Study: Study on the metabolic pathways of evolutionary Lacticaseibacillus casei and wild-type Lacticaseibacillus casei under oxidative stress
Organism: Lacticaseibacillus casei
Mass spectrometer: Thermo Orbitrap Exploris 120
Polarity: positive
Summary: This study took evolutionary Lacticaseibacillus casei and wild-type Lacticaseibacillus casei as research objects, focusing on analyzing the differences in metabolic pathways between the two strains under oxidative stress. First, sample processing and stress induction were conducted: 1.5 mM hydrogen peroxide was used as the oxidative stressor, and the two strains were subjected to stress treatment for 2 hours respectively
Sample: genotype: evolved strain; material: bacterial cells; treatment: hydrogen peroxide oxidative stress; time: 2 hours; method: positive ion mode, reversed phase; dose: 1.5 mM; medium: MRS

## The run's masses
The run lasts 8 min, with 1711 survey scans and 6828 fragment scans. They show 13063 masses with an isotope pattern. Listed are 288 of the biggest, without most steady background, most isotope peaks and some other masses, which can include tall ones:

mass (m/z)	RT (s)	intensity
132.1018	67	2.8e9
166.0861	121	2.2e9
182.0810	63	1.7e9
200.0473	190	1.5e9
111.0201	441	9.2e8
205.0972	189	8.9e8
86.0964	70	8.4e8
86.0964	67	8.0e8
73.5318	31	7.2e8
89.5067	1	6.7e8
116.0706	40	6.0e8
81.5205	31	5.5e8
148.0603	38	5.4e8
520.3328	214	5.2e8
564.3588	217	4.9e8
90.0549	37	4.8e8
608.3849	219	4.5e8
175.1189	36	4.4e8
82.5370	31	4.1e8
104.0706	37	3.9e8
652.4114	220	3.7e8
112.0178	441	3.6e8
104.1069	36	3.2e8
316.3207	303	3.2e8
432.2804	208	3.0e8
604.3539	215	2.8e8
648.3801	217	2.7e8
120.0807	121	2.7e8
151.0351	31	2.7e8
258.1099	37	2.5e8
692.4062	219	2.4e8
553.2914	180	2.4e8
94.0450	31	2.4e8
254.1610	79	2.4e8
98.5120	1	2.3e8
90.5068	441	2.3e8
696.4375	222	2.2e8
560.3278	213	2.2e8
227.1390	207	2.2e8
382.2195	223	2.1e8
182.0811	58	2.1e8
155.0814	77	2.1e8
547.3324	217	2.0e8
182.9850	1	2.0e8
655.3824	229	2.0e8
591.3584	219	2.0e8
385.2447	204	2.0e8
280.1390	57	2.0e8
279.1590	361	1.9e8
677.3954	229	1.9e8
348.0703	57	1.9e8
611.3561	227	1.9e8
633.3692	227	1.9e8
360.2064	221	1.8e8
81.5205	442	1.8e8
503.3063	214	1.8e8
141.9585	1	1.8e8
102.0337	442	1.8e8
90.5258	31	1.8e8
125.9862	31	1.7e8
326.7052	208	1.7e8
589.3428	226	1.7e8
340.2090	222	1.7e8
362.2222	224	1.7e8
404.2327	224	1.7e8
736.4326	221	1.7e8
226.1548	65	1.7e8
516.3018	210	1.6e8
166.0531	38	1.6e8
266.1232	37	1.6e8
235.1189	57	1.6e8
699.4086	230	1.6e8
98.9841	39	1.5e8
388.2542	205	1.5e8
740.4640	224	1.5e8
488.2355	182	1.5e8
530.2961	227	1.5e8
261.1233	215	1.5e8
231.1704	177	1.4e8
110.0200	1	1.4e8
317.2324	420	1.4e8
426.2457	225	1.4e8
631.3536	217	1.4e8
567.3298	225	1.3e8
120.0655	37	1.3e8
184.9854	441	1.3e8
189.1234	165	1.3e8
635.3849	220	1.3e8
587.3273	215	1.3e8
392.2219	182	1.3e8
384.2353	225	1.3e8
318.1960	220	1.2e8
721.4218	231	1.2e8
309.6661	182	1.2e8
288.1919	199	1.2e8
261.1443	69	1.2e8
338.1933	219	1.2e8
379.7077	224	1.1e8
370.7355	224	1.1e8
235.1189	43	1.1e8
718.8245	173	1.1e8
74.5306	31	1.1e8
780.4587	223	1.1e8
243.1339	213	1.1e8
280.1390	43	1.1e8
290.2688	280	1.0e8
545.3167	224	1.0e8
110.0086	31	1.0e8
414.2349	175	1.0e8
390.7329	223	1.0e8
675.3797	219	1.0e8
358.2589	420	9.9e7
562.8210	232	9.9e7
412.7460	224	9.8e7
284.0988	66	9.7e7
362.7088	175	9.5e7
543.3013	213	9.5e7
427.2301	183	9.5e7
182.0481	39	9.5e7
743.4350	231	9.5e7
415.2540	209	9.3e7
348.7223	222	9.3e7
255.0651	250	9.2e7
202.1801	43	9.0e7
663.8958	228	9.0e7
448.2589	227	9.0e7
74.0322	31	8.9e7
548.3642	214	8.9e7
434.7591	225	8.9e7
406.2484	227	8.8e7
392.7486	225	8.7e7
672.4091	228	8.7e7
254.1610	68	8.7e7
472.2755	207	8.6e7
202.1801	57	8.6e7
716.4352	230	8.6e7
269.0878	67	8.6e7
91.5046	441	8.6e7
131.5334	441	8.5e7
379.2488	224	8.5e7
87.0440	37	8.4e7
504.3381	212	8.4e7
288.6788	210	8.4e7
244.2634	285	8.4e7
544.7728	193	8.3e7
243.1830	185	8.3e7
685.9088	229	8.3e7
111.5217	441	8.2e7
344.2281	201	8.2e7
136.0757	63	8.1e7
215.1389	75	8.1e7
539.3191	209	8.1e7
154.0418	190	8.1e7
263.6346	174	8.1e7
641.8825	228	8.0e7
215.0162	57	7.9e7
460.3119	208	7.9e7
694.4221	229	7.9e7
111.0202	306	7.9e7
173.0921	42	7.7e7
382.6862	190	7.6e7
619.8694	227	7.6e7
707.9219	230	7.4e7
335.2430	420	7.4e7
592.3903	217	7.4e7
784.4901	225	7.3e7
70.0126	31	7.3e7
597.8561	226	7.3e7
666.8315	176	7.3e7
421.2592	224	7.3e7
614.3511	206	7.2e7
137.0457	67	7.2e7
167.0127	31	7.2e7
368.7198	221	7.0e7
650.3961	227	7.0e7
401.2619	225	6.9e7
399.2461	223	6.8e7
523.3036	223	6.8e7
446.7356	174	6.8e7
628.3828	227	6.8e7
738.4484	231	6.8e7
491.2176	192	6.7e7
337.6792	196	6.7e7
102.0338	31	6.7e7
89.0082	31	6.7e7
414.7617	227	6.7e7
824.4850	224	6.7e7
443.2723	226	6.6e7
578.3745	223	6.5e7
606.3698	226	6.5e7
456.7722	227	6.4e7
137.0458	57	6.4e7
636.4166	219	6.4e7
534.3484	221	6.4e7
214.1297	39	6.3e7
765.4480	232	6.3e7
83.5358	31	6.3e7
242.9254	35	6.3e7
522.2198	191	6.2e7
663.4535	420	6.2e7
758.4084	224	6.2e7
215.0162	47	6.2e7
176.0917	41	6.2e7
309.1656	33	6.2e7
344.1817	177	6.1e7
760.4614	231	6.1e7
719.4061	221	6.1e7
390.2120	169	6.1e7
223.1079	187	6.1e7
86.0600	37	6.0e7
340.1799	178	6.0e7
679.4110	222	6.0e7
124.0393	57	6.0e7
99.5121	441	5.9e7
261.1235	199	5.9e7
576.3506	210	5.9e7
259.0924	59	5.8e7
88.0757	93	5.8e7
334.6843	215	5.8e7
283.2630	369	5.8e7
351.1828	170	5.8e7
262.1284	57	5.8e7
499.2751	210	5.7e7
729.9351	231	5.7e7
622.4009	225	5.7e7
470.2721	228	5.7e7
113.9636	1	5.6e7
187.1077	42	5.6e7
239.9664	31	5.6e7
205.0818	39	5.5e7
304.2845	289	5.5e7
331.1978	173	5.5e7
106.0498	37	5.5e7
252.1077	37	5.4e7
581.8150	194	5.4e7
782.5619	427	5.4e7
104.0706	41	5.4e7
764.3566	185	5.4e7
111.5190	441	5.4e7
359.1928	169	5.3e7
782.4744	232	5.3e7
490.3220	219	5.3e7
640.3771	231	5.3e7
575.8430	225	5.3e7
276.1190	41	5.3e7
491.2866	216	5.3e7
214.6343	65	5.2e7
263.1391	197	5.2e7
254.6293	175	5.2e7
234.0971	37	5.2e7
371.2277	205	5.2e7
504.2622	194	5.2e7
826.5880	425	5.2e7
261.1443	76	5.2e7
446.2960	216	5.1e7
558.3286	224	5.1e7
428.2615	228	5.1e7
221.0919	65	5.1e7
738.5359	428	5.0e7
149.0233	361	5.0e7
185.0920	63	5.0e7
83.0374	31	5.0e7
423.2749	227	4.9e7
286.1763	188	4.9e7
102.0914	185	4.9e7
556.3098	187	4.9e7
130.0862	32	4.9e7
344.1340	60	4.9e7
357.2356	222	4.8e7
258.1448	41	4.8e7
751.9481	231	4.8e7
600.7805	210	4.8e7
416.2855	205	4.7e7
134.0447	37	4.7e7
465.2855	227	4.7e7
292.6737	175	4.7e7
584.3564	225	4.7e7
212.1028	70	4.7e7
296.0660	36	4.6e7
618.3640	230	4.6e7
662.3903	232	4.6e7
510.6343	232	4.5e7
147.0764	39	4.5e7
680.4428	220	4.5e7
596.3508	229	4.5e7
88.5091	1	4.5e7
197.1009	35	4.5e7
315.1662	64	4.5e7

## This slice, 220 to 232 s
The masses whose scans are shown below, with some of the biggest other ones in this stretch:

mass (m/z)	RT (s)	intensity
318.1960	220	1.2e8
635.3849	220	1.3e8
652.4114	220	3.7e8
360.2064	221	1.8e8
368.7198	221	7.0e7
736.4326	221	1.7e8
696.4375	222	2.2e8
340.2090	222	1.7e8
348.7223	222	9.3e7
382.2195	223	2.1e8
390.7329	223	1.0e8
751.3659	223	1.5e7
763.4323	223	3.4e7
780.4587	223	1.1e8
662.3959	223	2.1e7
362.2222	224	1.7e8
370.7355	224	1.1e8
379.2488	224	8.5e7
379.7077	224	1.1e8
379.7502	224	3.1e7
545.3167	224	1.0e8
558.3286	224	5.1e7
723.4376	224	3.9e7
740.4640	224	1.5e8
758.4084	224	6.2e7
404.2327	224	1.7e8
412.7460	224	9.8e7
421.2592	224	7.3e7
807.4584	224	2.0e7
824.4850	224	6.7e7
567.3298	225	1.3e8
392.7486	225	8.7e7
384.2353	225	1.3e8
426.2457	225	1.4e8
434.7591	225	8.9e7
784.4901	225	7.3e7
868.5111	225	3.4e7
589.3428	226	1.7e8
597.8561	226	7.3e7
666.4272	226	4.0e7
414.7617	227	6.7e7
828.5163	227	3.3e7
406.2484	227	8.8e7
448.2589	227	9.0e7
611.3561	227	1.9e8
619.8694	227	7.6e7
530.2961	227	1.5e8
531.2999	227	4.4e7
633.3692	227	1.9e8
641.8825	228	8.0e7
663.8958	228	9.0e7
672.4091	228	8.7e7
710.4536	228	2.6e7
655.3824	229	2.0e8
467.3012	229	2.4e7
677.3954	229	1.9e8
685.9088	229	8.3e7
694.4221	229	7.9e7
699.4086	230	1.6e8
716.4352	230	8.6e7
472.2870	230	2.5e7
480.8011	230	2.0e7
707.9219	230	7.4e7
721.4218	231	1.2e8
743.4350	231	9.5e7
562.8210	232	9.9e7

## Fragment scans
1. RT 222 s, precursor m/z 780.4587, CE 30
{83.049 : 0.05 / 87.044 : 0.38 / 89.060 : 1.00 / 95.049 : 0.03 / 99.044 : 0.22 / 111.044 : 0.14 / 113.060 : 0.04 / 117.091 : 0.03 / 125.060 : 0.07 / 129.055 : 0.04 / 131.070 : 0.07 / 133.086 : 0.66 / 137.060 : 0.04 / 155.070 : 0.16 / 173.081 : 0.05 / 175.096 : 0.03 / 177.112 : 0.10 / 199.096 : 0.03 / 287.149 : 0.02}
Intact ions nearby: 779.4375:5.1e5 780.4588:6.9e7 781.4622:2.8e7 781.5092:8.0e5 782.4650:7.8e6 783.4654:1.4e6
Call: Fragments with one fitting formula: 155.070 C8H11O3+, 133.086 C6H13O3+, 131.070 C6H11O3+, 125.060 C7H9O2+, 111.044 C6H7O2+, 99.044 C5H7O2+, 89.060 C4H9O2+, 87.044 C4H7O2+, 83.049 C5H7O+.

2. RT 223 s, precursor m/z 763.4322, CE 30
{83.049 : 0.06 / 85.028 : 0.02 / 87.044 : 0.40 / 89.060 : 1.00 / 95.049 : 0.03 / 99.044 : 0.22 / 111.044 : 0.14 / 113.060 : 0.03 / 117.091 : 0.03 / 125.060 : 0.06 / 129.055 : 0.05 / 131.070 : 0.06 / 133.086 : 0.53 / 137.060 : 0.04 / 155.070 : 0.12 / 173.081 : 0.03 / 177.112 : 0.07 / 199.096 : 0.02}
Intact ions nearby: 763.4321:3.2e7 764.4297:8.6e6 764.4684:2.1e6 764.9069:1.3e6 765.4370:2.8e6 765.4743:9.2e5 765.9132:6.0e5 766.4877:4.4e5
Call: Fragments with one fitting formula: 155.070 C8H11O3+, 133.086 C6H13O3+, 131.070 C6H11O3+, 125.060 C7H9O2+, 111.044 C6H7O2+, 99.044 C5H7O2+, 89.060 C4H9O2+, 87.044 C4H7O2+, 83.049 C5H7O+.

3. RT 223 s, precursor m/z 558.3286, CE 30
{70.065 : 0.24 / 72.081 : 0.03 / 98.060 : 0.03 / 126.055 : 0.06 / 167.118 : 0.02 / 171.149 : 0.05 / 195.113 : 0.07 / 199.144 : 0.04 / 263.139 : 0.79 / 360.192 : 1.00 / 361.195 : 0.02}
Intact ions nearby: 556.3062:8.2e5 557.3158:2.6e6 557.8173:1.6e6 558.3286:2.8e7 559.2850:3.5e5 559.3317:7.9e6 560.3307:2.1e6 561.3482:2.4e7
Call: [M+H]+ of C29H43N5O6; probably CC(C)C(N)C(=O)NC(C(=O)N1CCCC1C(=O)N1CCCC1C(=O)NC(Cc1ccccc1)C(=O)O)C(C)C or a near isomer. Estimated probability 0.79. Class: Polypeptides.
Assigned peaks: 70.065 C4H8N+ | 126.055 C6H8NO2+ | 171.149 C9H19N2O+ | 195.113 C10H15N2O2+ | 199.144 C10H19N2O2+ | 263.139 C14H19N2O3+ | 360.192 C19H26N3O4+

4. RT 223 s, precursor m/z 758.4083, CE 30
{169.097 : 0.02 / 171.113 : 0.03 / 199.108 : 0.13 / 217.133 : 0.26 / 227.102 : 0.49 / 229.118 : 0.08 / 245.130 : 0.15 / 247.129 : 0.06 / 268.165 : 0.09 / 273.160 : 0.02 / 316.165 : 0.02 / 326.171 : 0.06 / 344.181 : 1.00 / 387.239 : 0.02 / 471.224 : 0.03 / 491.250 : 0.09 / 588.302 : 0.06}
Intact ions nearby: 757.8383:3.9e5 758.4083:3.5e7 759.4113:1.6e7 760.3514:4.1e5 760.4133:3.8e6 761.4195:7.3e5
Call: C37H56N7O10+; most likely C37H55N7O10 as [M+H]+. No structure assigned. Estimated probability 0.86. Class: Carboxylic acids and derivatives.
Assigned peaks: 199.108 C9H15N2O3+ | 217.133 C13H17N2O+ | 227.102 C10H15N2O4+ | 229.118 C10H17N2O4+ | 247.129 C10H19N2O5+ | 268.165 C13H22N3O3+ | 326.171 C15H24N3O5+ | 344.181 C15H26N3O6+ | 491.250 C24H35N4O7+ | 588.302 C29H42N5O8+
Candidates for C37H55N7O10 [M+H]+, with the chance of each: CC(NC(=O)C(N)C(C)C)C(=O)N1CCCC1C(=O)NC(Cc1ccccc1)C(=O)N1CCCC1C(=O)NC(CCC(=O)O)C(=O)NC(C(=O)O)C(C)C (in silico) (0.22) | other (0.78)

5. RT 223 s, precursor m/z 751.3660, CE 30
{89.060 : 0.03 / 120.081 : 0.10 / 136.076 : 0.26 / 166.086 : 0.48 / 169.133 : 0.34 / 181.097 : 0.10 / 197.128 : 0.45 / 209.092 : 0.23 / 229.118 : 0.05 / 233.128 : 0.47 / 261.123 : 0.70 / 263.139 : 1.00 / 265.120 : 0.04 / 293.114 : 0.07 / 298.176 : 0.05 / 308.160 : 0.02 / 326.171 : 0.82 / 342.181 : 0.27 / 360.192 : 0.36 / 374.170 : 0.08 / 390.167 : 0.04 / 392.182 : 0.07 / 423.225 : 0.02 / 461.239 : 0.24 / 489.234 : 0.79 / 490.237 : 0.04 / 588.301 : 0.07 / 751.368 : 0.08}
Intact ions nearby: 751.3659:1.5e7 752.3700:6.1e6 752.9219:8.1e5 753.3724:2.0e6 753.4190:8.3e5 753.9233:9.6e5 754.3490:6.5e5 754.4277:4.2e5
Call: [M+H]+ of C38H50N6O10; probably CC(C)C(NC(=O)C1CCCN1C(=O)C(N)Cc1ccc(O)cc1)C(=O)NC(CCC(=O)O)C(=O)N1CCCC1C(=O)NC(Cc1ccccc1)C(=O)O or a near isomer. Estimated probability 0.79. Class: Carboxylic acids and derivatives.
Assigned peaks: 120.081 C8H10N+ | 136.076 C8H10NO+ | 166.086 C9H12NO2+ | 169.133 C9H17N2O+ | 181.097 C9H13N2O2+ | 197.128 C10H17N2O2+ | 209.092 C10H13N2O3+ | 229.118 C10H17N2O4+ | 233.128 C13H17N2O2+ | 261.123 C14H17N2O3+ | 263.139 C14H19N2O3+ | 298.176 C14H24N3O4+ | 326.171 C15H24N3O5+ | 342.181 C19H24N3O3+ | 360.192 C19H26N3O4+ | 374.170 C19H24N3O5+ | 392.182 C19H26N3O6+ | 489.234 C24H33N4O7+ | 751.368 C38H51N6O10+ precursor

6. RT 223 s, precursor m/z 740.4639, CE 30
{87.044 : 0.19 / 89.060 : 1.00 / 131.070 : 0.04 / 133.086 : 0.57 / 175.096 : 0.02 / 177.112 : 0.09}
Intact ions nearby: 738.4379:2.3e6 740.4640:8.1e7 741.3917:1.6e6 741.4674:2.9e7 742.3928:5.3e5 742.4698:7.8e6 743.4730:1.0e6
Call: [M+NH4]+ of C32H66O17, probably HO-PEG16-OH, OCCOCCOCCOCCOCCOCCOCCOCCOCCOCCOCCOCCOCCOCCOCCOCCO. Estimated probability 0.84. Class: Organooxygen compounds.
Assigned peaks: 87.044 C4H7O2+ | 89.060 C4H9O2+ | 131.070 C6H11O3+ | 133.086 C6H13O3+ | 177.112 C8H17O4+
Candidates for C32H66O17 [M+NH4]+, with the chance of each: HO-PEG16-OH, OCCOCCOCCOCCOCCOCCOCCOCCOCCOCCOCCOCCOCCOCCOCCOCCO (0.84) | other (0.16)

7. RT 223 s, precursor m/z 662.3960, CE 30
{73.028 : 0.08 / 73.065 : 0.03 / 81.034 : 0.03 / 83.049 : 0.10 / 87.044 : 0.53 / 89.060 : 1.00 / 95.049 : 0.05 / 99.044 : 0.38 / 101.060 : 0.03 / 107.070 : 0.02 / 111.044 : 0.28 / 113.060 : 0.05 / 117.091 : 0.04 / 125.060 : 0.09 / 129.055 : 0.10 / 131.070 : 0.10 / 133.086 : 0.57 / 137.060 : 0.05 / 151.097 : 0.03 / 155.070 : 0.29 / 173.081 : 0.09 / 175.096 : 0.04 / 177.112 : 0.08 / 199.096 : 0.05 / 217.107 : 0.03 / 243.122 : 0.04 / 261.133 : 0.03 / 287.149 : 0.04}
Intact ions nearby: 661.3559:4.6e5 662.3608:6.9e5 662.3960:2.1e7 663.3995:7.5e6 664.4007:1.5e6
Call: Candidate ion formulas, none certain: C29H60NO15+ 0.87. Top candidate: [M+NH4]+ of C29H56O15. If C29H60NO15+: fragment formulas: 199.096 C10H15O4+, 177.112 C8H17O4+, 175.096 C8H15O4+, 173.081 C8H13O4+, 155.070 C8H11O3+, 137.060 C8H9O2+, 133.086 C6H13O3+, 131.070 C6H11O3+, 129.055 C6H9O3+, 125.060 C7H9O2+, 113.060 C6H9O2+, 111.044 C6H7O2+, 99.044 C5H7O2+, 95.049 C6H7O+, 89.060 C4H9O2+, 87.044 C4H7O2+, 83.049 C5H7O+, 73.028 C3H5O2+.

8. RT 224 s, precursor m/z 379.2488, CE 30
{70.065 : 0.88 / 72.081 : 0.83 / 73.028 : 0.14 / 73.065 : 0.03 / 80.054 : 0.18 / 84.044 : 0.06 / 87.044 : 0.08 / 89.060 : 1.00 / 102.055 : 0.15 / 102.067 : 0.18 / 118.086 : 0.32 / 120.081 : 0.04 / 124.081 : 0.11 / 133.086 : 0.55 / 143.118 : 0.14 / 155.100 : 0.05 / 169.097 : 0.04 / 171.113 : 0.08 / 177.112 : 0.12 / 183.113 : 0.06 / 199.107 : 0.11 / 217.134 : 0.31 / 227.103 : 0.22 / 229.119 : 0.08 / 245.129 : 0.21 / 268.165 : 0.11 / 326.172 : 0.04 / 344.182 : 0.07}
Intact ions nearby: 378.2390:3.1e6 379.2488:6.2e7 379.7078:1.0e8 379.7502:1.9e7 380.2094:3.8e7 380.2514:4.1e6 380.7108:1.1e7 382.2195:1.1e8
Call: Likely multiply charged ion. Another ion of the same compound would help confirm this. Estimated probability 0.90. The spectrum may be mixed.

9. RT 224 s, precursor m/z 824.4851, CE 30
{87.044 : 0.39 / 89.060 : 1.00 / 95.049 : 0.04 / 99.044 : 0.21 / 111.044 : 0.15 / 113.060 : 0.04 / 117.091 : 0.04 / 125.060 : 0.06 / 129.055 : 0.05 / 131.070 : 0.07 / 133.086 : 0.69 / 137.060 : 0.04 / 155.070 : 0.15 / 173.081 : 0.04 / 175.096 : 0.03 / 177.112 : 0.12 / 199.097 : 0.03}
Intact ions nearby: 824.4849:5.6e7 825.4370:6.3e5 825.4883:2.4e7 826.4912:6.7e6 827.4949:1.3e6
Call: Ion formula probably C36H74NO19+. Estimated probability 0.59.
Assigned peaks: 87.044 C4H7O2+ | 89.060 C4H9O2+ | 99.044 C5H7O2+ | 111.044 C6H7O2+ | 117.091 C6H13O2+ | 125.060 C7H9O2+ | 129.055 C6H9O3+ | 131.070 C6H11O3+ | 133.086 C6H13O3+ | 155.070 C8H11O3+ | 173.081 C8H13O4+ | 177.112 C8H17O4+
Candidates for C36H70O19 [M+NH4]+, with the chance of each: OCCOCCOCCOCCOCCOCCOCCOCCOC1COC2C(OCCOCCOCCOCCOCCOCCOCCO)COC12 (in silico) (0.09) | OCCOCCOCCOCCOCCOCCOCCOCCOCCOC1COC2C(OCCOCCOCCOCCOCCOCCO)COC12 (in silico) (0.03) | other (0.88)

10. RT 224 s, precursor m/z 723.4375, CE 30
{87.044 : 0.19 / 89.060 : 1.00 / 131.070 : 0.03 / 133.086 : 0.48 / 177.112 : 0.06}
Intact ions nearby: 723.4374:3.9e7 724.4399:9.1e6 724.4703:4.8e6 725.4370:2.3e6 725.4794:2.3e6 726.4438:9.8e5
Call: Appears at about the same time as scan 6, and together they fit one molecule, C32H66O17, as [M+NH4]+ there and [M+H]+ here. Best structure, with high confidence: HO-PEG16-OH, OCCOCCOCCOCCOCCOCCOCCOCCOCCOCCOCCOCCOCCOCCOCCOCCO (C32H66O17, [M+H]+). Estimated probability 0.95. Class: Organooxygen compounds.
Assigned peaks: 87.044 C4H7O2+ | 89.060 C4H9O2+ | 133.086 C6H13O3+ | 177.112 C8H17O4+
Candidates for C32H66O17 [M+H]+, with the chance of each: HO-PEG16-OH, OCCOCCOCCOCCOCCOCCOCCOCCOCCOCCOCCOCCOCCOCCOCCOCCO (0.95) | other (0.05)

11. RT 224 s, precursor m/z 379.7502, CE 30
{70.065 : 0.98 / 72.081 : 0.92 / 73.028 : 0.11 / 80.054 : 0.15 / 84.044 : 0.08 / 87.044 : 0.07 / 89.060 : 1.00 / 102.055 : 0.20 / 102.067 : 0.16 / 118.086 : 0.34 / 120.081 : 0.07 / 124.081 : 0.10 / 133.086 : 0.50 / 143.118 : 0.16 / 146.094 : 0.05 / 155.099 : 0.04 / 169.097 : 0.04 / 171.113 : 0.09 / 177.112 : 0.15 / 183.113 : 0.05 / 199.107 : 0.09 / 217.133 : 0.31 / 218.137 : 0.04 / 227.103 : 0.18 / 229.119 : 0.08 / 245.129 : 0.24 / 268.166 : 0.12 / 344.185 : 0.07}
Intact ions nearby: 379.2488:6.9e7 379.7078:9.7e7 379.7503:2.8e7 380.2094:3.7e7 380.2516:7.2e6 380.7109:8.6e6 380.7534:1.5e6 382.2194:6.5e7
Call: Fragments with one fitting formula: 171.113 C8H15N2O2+, 143.118 C7H15N2O+, 133.086 C6H13O3+, 120.081 C8H10N+, 118.086 C5H12NO2+, 102.055 C4H8NO2+, 89.060 C4H9O2+, 87.044 C4H7O2+, 84.044 C4H6NO+, 73.028 C3H5O2+, 72.081 C4H10N+, 70.065 C4H8N+. The spectrum may be mixed.

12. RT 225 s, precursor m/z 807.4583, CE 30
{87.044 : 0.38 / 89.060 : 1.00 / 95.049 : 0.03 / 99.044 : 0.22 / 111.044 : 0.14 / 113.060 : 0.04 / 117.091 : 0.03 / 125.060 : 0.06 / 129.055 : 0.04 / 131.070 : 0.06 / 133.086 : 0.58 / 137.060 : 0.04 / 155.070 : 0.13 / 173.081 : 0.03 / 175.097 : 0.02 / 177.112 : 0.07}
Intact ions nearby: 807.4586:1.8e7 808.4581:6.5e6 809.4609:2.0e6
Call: Fragments with one fitting formula: 155.070 C8H11O3+, 133.086 C6H13O3+, 131.070 C6H11O3+, 125.060 C7H9O2+, 111.044 C6H7O2+, 99.044 C5H7O2+, 89.060 C4H9O2+, 87.044 C4H7O2+.

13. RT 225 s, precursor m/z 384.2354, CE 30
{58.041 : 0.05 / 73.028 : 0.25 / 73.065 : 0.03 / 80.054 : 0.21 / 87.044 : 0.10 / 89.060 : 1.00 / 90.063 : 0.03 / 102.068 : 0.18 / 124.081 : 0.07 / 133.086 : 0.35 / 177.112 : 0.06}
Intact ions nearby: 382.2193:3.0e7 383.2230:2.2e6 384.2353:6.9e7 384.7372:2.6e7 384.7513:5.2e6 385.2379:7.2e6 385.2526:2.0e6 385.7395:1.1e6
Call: Likely multiply charged ion. Another ion of the same compound would help confirm this. Estimated probability 0.90.

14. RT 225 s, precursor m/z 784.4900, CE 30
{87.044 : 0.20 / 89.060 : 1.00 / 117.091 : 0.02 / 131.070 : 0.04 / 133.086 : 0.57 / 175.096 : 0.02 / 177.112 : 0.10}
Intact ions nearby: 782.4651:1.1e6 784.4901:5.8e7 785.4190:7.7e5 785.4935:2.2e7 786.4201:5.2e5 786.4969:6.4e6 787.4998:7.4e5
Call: [M+NH4]+ of C34H70O18, probably HO-PEG17-OH, OCCOCCOCCOCCOCCOCCOCCOCCOCCOCCOCCOCCOCCOCCOCCOCCOCCO. Estimated probability 0.87. Class: Organooxygen compounds.
Assigned peaks: 87.044 C4H7O2+ | 89.060 C4H9O2+ | 131.070 C6H11O3+ | 133.086 C6H13O3+ | 177.112 C8H17O4+
Candidates for C34H70O18 [M+NH4]+, with the chance of each: HO-PEG17-OH, OCCOCCOCCOCCOCCOCCOCCOCCOCCOCCOCCOCCOCCOCCOCCOCCOCCO (0.87) | other (0.13)

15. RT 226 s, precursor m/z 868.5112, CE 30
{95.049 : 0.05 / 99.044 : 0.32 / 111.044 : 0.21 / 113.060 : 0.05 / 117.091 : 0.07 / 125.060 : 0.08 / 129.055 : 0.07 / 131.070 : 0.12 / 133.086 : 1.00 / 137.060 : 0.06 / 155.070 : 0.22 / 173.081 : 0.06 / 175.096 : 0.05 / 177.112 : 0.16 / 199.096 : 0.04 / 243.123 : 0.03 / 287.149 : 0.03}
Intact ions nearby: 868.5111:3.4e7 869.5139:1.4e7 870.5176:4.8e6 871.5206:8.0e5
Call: Fragments with one fitting formula: 173.081 C8H13O4+, 155.070 C8H11O3+, 137.060 C8H9O2+, 133.086 C6H13O3+, 131.070 C6H11O3+, 129.055 C6H9O3+, 125.060 C7H9O2+, 117.091 C6H13O2+, 113.060 C6H9O2+, 111.044 C6H7O2+, 99.044 C5H7O2+.

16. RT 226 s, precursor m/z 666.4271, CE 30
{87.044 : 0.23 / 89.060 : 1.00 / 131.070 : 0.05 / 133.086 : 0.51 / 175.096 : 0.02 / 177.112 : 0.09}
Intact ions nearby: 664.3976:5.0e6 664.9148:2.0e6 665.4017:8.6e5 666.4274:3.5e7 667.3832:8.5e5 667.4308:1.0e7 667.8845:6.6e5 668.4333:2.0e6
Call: C29H64NO15+; most likely C29H60O15 as [M+NH4]+. No structure assigned. Estimated probability 0.83. Class: Organooxygen compounds.
Assigned peaks: 87.044 C4H7O2+ | 89.060 C4H9O2+ | 131.070 C6H11O3+ | 133.086 C6H13O3+ | 177.112 C8H17O4+
Candidates for C29H60O15 [M+NH4]+, with the chance of each: COCCOCCOCCOCCOCCOCCOCCOCCOCCOCCOCCOCCOCCOCCO (0.16) | OCCOCCOCCOCCOCCOCCOCCCOCCOCCOCCOCCOCCOCCOCCO (in silico) (0.06) | other (0.78)

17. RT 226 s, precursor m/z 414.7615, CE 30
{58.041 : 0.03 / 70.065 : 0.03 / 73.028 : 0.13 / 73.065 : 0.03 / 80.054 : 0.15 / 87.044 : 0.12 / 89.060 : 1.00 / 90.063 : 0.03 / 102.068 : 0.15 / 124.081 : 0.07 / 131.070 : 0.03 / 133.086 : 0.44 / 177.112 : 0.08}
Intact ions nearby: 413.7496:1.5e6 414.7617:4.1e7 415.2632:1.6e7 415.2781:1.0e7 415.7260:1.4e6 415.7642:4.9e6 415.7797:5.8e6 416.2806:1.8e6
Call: Likely multiply charged ion. Another ion of the same compound would help confirm this. Estimated probability 0.90.

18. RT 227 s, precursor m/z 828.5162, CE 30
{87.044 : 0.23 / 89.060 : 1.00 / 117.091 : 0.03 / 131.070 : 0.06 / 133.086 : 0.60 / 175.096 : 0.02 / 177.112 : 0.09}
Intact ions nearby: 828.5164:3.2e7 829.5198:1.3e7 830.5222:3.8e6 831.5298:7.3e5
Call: [M+NH4]+ of C36H74O19, probably OCCOCCOCCOCCOCCOCCOCCOCCOCCOCCOCCOCCOCCOCCOCCOCCOCCOCCO. Estimated probability 0.70. Class: Organooxygen compounds.
Assigned peaks: 87.044 C4H7O2+ | 89.060 C4H9O2+ | 131.070 C6H11O3+ | 133.086 C6H13O3+ | 177.112 C8H17O4+
Candidates for C36H74O19 [M+NH4]+, with the chance of each: OCCOCCOCCOCCOCCOCCOCCOCCOCCOCCOCCOCCOCCOCCOCCOCCOCCOCCO (0.70) | other (0.30)

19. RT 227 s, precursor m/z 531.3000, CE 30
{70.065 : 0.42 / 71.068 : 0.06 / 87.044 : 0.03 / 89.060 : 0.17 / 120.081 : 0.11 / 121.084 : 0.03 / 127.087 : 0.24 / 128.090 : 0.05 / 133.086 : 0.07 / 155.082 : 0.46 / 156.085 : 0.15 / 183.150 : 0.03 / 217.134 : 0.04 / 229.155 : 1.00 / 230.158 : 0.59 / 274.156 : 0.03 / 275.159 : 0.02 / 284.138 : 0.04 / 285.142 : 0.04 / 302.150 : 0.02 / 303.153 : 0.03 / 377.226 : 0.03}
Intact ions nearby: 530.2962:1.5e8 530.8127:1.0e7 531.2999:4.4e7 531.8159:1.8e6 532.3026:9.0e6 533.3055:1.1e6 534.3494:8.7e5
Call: C27H40N5O6+; most likely C27H39N5O6 as [M+H]+. No structure assigned. Estimated probability 0.93. Class: Polypeptides. What was isolated is the M+1 isotope of that ion.

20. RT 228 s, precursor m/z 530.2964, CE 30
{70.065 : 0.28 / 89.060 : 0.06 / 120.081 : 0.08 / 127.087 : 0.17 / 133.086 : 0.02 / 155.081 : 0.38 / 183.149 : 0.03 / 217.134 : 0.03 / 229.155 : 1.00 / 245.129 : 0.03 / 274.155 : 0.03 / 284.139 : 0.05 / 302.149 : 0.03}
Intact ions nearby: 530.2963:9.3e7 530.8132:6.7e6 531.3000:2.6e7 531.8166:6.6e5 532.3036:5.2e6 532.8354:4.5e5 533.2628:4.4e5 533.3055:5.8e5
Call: C27H40N5O6+; most likely C27H39N5O6 as [M+H]+. No structure assigned. Estimated probability 0.99. Class: Polypeptides.
Assigned peaks: 70.065 C4H8N+ | 120.081 C8H10N+ | 127.087 C6H11N2O+ | 155.081 C7H11N2O2+ | 229.155 C11H21N2O3+ | 284.139 C16H18N3O2+
Candidates for C27H39N5O6 [M+H]+, with the chance of each: CCC(C)C(NC(=O)C1CCCN1C(=O)C(Cc1ccccc1)NC(=O)C1CCCN1C(=O)CN)C(=O)O (0.49) | CC(C)CC(NC(=O)C1CCCN1C(=O)C(Cc1ccccc1)NC(=O)C1CCCN1C(=O)CN)C(=O)O (0.21) | other (0.30)

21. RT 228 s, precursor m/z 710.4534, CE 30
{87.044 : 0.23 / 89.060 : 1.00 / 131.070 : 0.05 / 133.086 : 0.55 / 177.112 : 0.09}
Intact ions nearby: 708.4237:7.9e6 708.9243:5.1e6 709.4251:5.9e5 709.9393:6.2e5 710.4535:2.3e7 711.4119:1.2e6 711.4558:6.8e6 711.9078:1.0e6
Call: C31H68NO16+; most likely C31H64O16 as [M+NH4]+. No structure assigned. Estimated probability 0.86. Class: Organooxygen compounds.
Assigned peaks: 87.044 C4H7O2+ | 89.060 C4H9O2+ | 131.070 C6H11O3+ | 133.086 C6H13O3+ | 177.112 C8H17O4+
Candidates for C31H64O16 [M+NH4]+, with the chance of each: COCCOCCOCCOCCOCCOCCOCCOCCOCCOCCOCCOCCOCCOCCOCCO (0.15) | OCCOCCOCCOCCOCCOCCOCCCOCCOCCOCCOCCOCCOCCOCCOCCO (in silico) (0.03) | CC(COCCOCCOCCOCCOCCOCCOCCO)OCCOCCOCCOCCOCCOCCOCCO (in silico) (0.03) | OCCOCCOCCOCCOCCOCCOCCOCCCOCCOCCOCCOCCOCCOCCOCCO (in silico) (0.03) | other (0.76)

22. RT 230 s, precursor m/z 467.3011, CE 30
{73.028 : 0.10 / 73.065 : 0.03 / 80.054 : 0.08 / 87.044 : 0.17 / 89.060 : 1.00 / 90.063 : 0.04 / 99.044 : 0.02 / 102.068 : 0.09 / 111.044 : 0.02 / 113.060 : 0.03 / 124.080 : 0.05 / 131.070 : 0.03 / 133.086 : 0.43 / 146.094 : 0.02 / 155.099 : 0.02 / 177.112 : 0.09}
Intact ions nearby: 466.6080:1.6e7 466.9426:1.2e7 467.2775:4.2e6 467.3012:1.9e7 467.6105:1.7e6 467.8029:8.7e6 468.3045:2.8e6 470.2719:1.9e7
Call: Likely multiply charged ion. Another ion of the same compound would help confirm this. Estimated probability 0.90. The spectrum may be mixed.

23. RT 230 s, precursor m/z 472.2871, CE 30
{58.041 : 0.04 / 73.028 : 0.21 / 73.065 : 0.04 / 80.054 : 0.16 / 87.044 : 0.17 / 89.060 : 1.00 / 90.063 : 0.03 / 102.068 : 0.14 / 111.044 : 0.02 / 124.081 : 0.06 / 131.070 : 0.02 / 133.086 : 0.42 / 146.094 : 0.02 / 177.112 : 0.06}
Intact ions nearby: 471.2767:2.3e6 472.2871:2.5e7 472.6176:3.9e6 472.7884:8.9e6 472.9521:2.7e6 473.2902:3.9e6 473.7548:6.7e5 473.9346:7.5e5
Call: Likely multiply charged ion. Another ion of the same compound would help confirm this. Estimated probability 0.90.

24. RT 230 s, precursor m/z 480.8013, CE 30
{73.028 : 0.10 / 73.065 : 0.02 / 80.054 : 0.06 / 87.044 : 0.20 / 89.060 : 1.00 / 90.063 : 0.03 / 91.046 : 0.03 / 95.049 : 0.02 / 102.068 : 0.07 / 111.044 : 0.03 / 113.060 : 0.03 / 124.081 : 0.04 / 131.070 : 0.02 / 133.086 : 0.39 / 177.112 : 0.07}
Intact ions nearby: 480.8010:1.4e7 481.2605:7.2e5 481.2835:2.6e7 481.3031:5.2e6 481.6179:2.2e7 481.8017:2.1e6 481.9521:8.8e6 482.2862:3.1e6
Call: Likely multiply charged ion. Another ion of the same compound would help confirm this. Estimated probability 0.90. The spectrum may be mixed.

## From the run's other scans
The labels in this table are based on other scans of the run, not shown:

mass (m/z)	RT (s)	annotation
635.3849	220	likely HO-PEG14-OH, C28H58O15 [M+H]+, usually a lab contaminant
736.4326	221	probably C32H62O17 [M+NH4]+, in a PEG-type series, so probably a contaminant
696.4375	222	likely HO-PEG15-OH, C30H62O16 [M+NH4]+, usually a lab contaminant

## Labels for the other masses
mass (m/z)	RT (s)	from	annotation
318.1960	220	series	likely a PEG-type polymer or detergent, in a series 44.026 Da apart in neutral mass
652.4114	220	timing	probably [M+NH4]+ of the molecule that gives 635.3849 (likely HO-PEG14-OH), usually a lab contaminant
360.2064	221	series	likely a PEG-type polymer or detergent, in a series 44.026 Da apart in neutral mass
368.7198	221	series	likely a PEG-type polymer or detergent, in a series 44.026 Da apart in neutral mass
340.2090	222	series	likely a PEG-type polymer or detergent, in a series 44.026 Da apart in neutral mass
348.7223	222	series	likely a PEG-type polymer or detergent, in a series 44.026 Da apart in neutral mass
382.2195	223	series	likely a PEG-type polymer or detergent, in a series 44.026 Da apart in neutral mass
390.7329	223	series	likely a PEG-type polymer or detergent, in a series 44.026 Da apart in neutral mass
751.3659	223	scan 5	likely CC(C)C(NC(=O)C1CCCN1C(=O)C(N)Cc1ccc(O)cc1)C(=O)NC(CCC(=O)O)C(=O)N1CCCC1C(=O)NC(Cc1ccccc1)C(=O)O or an isomer, C38H50N6O10 [M+H]+
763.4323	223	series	likely a PEG-type polymer or detergent, in a series 44.026 Da apart in neutral mass
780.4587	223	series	likely a PEG-type polymer or detergent, in a series 44.026 Da apart in neutral mass
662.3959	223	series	likely a PEG-type polymer or detergent, in a series 44.026 Da apart in neutral mass
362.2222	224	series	likely a PEG-type polymer or detergent, in a series 44.026 Da apart in neutral mass
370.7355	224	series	likely a PEG-type polymer or detergent, in a series 44.026 Da apart in neutral mass
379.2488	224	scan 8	probably a multiply charged ion, in a PEG-type series, so probably a contaminant
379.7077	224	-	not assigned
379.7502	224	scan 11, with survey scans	probably an isotope peak of 379.2488
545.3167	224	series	likely a PEG-type polymer or detergent, in a series 44.026 Da apart in neutral mass
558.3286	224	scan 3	likely CC(C)C(N)C(=O)NC(C(=O)N1CCCC1C(=O)N1CCCC1C(=O)NC(Cc1ccccc1)C(=O)O)C(C)C or an isomer, C29H43N5O6 [M+H]+
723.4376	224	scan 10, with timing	probably [M+H]+ of the molecule that gives 740.4640 (likely HO-PEG16-OH), usually a lab contaminant
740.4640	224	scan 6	likely HO-PEG16-OH, C32H66O17 [M+NH4]+, usually a lab contaminant
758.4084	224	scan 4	probably C37H55N7O10 [M+H]+
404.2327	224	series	likely a PEG-type polymer or detergent, in a series 44.026 Da apart in neutral mass
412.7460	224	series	likely a PEG-type polymer or detergent, in a series 44.026 Da apart in neutral mass
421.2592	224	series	likely a PEG-type polymer or detergent, in a series 44.026 Da apart in neutral mass
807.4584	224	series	likely a PEG-type polymer or detergent, in a series 44.026 Da apart in neutral mass
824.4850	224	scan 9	tentatively C36H74NO19+, in a PEG-type series, so probably a contaminant
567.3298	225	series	likely a PEG-type polymer or detergent, in a series 44.026 Da apart in neutral mass
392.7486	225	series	likely a PEG-type polymer or detergent, in a series 44.026 Da apart in neutral mass
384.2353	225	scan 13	probably a multiply charged ion, in a PEG-type series, so probably a contaminant
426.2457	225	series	likely a PEG-type polymer or detergent, in a series 44.026 Da apart in neutral mass
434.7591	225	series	likely a PEG-type polymer or detergent, in a series 44.026 Da apart in neutral mass
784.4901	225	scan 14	likely HO-PEG17-OH, C34H70O18 [M+NH4]+, usually a lab contaminant
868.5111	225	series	likely a PEG-type polymer or detergent, in a series 44.026 Da apart in neutral mass
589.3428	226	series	likely a PEG-type polymer or detergent, in a series 44.026 Da apart in neutral mass
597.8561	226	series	likely a PEG-type polymer or detergent, in a series 44.026 Da apart in neutral mass
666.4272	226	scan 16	probably C29H60O15 [M+NH4]+, in a PEG-type series, so probably a contaminant
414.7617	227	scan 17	probably a multiply charged ion, in a PEG-type series, so probably a contaminant
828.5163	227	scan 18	likely OCCOCCOCCOCCOCCOCCOCCOCCOCCOCCOCCOCCOCCOCCOCCOCCOCCOCCO, C36H74O19 [M+NH4]+, usually a lab contaminant
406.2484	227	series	likely a PEG-type polymer or detergent, in a series 44.026 Da apart in neutral mass
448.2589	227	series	likely a PEG-type polymer or detergent, in a series 44.026 Da apart in neutral mass
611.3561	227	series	likely a PEG-type polymer or detergent, in a series 44.026 Da apart in neutral mass
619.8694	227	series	likely a PEG-type polymer or detergent, in a series 44.026 Da apart in neutral mass
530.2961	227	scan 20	probably C27H39N5O6 [M+H]+
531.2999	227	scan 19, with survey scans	probably an isotope peak of 530.2961
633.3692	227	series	likely a PEG-type polymer or detergent, in a series 44.026 Da apart in neutral mass
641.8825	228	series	likely a PEG-type polymer or detergent, in a series 44.026 Da apart in neutral mass
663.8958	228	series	likely a PEG-type polymer or detergent, in a series 44.026 Da apart in neutral mass
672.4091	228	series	likely a PEG-type polymer or detergent, in a series 44.026 Da apart in neutral mass
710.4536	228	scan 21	probably C31H64O16 [M+NH4]+, in a PEG-type series, so probably a contaminant
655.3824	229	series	likely a PEG-type polymer or detergent, in a series 44.026 Da apart in neutral mass
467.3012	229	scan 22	probably a multiply charged ion, in a PEG-type series, so probably a contaminant
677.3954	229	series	likely a PEG-type polymer or detergent, in a series 44.026 Da apart in neutral mass
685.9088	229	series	likely a PEG-type polymer or detergent, in a series 44.026 Da apart in neutral mass
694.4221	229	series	likely a PEG-type polymer or detergent, in a series 44.026 Da apart in neutral mass
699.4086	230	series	likely a PEG-type polymer or detergent, in a series 44.026 Da apart in neutral mass
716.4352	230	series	likely a PEG-type polymer or detergent, in a series 44.026 Da apart in neutral mass
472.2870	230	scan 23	probably a multiply charged ion, in a PEG-type series, so probably a contaminant
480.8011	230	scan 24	probably a multiply charged ion, in a PEG-type series, so probably a contaminant
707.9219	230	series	likely a PEG-type polymer or detergent, in a series 44.026 Da apart in neutral mass
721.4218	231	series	likely a PEG-type polymer or detergent, in a series 44.026 Da apart in neutral mass
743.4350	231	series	likely a PEG-type polymer or detergent, in a series 44.026 Da apart in neutral mass
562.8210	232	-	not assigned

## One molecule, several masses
- At 220 s, 2 masses probably come from one molecule, likely HO-PEG14-OH (C28H58O15), usually a lab contaminant: 635.3849 [M+H]+ and 652.4114 [M+NH4]+.
- At 224 s, 2 masses probably come from one molecule, likely HO-PEG16-OH (C32H66O17), usually a lab contaminant: 740.4640 [M+NH4]+ and 723.4376 [M+H]+.